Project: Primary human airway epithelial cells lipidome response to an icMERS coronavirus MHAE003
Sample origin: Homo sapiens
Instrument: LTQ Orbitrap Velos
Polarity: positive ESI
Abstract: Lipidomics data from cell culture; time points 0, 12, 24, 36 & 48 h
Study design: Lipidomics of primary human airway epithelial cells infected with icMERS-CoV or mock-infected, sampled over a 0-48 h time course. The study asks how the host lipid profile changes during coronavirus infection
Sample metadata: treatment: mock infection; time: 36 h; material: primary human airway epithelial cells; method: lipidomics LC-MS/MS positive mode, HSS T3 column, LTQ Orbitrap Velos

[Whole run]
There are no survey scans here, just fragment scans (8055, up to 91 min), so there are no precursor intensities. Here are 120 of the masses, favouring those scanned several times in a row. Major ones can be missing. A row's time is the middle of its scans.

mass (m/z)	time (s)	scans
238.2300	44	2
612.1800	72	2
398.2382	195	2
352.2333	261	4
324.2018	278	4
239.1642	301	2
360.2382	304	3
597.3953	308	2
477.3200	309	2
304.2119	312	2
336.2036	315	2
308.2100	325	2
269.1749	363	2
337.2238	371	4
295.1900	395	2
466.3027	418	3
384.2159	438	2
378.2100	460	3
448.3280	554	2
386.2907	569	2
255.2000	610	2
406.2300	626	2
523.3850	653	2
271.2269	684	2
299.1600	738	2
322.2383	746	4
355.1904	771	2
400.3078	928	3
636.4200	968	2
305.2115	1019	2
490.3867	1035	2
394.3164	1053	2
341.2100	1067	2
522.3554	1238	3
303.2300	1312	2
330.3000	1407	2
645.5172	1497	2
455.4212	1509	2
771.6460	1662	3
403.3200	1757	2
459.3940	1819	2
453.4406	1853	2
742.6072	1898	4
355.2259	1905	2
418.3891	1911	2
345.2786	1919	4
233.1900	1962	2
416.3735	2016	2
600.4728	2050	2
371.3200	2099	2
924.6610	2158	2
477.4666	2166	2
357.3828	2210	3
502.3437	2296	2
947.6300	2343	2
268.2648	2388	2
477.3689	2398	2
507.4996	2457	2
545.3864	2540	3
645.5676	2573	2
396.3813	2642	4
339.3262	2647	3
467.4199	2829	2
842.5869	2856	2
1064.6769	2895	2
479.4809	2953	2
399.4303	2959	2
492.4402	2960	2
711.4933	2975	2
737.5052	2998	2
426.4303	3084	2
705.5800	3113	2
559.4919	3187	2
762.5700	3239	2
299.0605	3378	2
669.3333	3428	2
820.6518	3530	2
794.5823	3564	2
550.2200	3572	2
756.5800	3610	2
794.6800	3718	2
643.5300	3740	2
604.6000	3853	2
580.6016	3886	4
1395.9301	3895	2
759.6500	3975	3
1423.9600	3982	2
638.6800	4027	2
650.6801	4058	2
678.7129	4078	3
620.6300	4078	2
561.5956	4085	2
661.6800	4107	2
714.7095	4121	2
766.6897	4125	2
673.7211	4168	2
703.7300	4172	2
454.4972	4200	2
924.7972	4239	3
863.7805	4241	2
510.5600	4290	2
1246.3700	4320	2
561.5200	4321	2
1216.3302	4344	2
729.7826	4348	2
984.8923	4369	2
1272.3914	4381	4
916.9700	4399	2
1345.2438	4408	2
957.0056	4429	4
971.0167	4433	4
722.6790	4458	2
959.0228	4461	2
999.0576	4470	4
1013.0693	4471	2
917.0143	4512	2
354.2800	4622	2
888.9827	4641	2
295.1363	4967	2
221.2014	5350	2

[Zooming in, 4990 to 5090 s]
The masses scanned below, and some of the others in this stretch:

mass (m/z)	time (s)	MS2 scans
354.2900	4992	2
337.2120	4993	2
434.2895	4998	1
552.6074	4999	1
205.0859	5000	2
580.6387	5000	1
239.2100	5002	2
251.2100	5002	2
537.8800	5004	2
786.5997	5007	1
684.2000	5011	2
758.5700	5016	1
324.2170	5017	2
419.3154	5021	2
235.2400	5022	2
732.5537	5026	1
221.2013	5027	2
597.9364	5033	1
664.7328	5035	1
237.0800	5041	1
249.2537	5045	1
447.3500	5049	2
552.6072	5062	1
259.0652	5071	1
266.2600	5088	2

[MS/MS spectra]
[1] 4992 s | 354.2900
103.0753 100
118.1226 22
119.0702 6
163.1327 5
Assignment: Small ions: 119.0702 C5H11O3+, 118.1226 C6H16NO+.

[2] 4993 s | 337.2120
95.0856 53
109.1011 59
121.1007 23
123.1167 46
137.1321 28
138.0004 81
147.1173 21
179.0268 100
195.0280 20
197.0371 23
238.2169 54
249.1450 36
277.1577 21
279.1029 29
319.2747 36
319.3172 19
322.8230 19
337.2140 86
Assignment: Small ions: 147.1173 C11H15+, 137.1321 C10H17+, 123.1167 C9H15+, 121.1007 C9H13+, 109.1011 C8H13+, 95.0856 C7H11+.

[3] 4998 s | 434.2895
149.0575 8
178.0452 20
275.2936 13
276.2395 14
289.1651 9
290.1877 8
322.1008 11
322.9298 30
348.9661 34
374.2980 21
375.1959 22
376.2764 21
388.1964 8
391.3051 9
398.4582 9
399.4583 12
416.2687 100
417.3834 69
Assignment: Tentative composition C25H40NO5+. A better scan would help confirm this. Much of the strong signal is not assigned to this ion.

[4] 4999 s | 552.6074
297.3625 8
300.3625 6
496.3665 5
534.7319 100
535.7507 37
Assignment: Likely inorganic or metal-containing ion. A better scan would help confirm this.

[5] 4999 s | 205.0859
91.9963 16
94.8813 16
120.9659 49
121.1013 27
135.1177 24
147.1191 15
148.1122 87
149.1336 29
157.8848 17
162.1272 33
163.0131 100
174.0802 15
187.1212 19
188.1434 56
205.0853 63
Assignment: Unassigned.

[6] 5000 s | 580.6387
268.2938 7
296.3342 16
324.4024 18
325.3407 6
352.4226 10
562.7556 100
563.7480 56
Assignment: Likely inorganic or metal-containing ion.

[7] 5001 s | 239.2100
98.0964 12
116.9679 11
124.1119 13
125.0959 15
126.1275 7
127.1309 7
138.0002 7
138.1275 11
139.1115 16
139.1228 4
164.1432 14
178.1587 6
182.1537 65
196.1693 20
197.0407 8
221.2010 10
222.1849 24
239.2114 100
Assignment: Likely formula C14H26N2O ([M+H]+, ion C14H27N2O+).
Annotated peaks: 239.2114 C14H27N2O+ precursor; 222.1849 C14H24NO+ (NH3 lost); 221.2010 C14H25N2+ (H2O lost); 196.1693 C12H22NO+ (C2H5N lost); 182.1537 C11H20NO+ (C3H7N lost); 178.1587 C12H20N+ (C2H7NO lost); 164.1432 C11H18N+ (C3H9NO lost); 139.1228 C8H15N2+; 139.1115 C9H15O+; 138.1275 C9H16N+; 126.1275 C8H16N+; 125.0959 C8H13O+; 124.1119 C8H14N+; 98.0964 C6H12N+

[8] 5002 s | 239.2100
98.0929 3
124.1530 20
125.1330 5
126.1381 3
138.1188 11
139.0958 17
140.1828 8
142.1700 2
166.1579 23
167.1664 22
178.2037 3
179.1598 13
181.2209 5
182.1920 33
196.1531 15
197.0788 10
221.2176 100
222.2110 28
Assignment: Ion formula C14H27N2O+; adduct and structure open. A better scan would help confirm this. Much of the strong signal is not assigned to this ion.

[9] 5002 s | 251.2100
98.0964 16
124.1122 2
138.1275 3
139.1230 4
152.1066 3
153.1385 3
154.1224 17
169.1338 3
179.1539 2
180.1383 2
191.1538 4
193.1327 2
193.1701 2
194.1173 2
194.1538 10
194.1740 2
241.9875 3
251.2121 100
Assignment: Candidate ion formulas, none certain: C15H27N2O+ 0.67. Top candidate: [M+H]+ of C15H26N2O. If C15H27N2O+: assigned ions: 194.1538 C12H20NO+, 193.1701 C12H21N2+, 193.1327 C11H17N2O+, 191.1538 C12H19N2+, 180.1383 C11H18NO+, 179.1539 C11H19N2+, 169.1338 C9H17N2O+, 154.1224 C9H16NO+, 153.1385 C9H17N2+, 152.1066 C9H14NO+, 139.1230 C8H15N2+, 138.1275 C9H16N+, 124.1122 C8H14N+, 98.0964 C6H12N+.

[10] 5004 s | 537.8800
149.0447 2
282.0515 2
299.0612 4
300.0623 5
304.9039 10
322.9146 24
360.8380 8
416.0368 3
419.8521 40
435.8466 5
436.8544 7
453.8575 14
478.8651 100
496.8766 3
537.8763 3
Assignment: Likely inorganic or metal-containing ion.

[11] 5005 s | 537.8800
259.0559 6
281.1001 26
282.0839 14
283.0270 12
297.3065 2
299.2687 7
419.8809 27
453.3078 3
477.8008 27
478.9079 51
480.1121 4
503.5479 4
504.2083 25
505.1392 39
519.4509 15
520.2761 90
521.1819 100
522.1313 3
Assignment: Likely inorganic or metal-containing ion. A better scan would help confirm this.

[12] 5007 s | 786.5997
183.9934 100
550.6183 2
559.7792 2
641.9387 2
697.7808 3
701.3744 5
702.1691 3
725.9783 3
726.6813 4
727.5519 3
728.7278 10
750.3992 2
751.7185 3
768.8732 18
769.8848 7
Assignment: Tentative composition C44H85NO8P+. Class: Glycerophospholipids.

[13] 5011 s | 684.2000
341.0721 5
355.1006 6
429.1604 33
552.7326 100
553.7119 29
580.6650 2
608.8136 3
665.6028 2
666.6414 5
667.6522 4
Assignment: Likely siloxane background ion. A better scan would help confirm this.

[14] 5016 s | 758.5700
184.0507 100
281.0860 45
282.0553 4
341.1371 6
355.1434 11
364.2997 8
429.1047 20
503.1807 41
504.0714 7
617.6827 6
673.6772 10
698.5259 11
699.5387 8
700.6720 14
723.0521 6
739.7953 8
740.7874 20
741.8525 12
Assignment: Tentative composition C42H81NO8P+.

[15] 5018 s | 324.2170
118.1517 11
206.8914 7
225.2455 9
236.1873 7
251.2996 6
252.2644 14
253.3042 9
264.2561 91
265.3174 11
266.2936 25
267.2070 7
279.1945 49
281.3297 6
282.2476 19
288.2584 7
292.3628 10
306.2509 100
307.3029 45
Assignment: Tentative composition C18H30NO4+. Much of the strong signal is not assigned to this ion.

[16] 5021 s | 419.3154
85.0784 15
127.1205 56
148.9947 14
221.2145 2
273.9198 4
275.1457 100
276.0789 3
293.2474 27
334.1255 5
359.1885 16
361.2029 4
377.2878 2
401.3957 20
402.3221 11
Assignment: Tentative composition C26H43O4+. A better scan would help confirm this. Much of the strong signal is not assigned to this ion.

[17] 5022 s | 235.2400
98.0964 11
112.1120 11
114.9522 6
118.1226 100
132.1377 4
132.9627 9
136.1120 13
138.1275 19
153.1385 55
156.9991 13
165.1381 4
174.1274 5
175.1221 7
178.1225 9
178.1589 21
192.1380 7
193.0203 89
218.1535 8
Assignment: Possibly a dimer of the ion at 118.1226.

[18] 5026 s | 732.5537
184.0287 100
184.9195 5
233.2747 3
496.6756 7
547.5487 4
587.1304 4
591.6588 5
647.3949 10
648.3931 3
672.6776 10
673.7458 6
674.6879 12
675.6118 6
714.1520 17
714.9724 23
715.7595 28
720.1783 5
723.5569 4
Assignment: Tentative composition C40H79NO8P+.

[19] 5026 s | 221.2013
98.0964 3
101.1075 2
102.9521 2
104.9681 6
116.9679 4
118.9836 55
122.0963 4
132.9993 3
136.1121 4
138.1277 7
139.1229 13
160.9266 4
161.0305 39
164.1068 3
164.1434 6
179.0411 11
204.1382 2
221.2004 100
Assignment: Tentative composition C14H25N2+. This ion alone may not settle the call.

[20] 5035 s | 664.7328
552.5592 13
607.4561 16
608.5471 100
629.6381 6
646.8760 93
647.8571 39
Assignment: Likely inorganic or metal-containing ion.

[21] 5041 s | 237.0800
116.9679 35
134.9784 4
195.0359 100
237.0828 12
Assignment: Likely inorganic or metal-containing ion.

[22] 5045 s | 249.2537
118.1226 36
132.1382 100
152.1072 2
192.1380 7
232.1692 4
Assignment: Small ions: 132.1382 C7H18NO+, 118.1226 C6H16NO+.

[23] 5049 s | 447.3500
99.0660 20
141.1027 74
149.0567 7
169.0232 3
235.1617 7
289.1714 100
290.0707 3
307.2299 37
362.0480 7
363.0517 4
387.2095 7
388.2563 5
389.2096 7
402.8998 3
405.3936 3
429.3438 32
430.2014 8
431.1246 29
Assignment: Small ions: 141.1027 C7H13N2O+, 99.0660 C3H7N4+.

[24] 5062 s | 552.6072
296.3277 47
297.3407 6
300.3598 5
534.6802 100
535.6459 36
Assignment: Tentative composition C37H78NO+.

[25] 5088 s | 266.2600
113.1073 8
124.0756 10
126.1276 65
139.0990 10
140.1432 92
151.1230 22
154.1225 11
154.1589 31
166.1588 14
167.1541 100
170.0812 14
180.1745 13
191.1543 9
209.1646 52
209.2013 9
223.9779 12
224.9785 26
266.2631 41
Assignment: Small ions: 167.1541 C10H19N2+, 166.1588 C11H20N+, 154.1589 C10H20N+, 151.1230 C9H15N2+, 140.1432 C9H18N+, 126.1276 C8H16N+, 113.1073 C6H13N2+.

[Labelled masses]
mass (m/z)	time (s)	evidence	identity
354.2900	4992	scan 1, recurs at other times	unknown (perhaps background, or a peak's tail)
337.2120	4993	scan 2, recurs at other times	unknown (perhaps background, or a peak's tail)
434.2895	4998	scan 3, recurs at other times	tentatively C25H40NO5+ (the spectrum may be mixed) (perhaps background, or a peak's tail)
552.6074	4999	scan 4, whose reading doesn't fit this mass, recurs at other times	unknown (perhaps background, or a peak's tail)
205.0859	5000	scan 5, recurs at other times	unknown (perhaps background, or a peak's tail)
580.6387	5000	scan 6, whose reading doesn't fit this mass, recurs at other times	unknown (perhaps background, or a peak's tail)
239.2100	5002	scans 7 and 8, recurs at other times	probably C14H26N2O [M+H]+ (perhaps background, or a peak's tail)
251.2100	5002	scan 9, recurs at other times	unknown (perhaps background, or a peak's tail)
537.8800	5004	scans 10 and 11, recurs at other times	probably an inorganic or metal-containing ion (perhaps background, or a peak's tail)
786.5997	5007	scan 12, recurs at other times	tentatively C44H85NO8P+ (perhaps background, or a peak's tail)
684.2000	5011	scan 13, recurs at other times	probably a siloxane background ion (perhaps background, or a peak's tail)
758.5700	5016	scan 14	tentatively C42H81NO8P+
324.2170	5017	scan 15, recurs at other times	tentatively C18H30NO4+ (the spectrum may be mixed) (perhaps background, or a peak's tail)
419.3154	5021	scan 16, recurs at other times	tentatively C26H43O4+ (the spectrum may be mixed) (perhaps background, or a peak's tail)
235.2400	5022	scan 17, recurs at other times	unknown (perhaps background, or a peak's tail)
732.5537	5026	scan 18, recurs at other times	tentatively C40H79NO8P+ (perhaps background, or a peak's tail)
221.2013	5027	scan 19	tentatively C14H25N2+
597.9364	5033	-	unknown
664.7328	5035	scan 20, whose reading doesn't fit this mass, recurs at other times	unknown (perhaps background, or a peak's tail)
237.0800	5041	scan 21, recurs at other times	probably an inorganic or metal-containing ion (perhaps background, or a peak's tail)
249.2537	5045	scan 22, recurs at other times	unknown (perhaps background, or a peak's tail)
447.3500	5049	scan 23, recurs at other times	unknown (perhaps background, or a peak's tail)
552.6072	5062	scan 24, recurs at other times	tentatively C37H78NO+ (perhaps background, or a peak's tail)
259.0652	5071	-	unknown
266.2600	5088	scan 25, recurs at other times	unknown (perhaps background, or a peak's tail)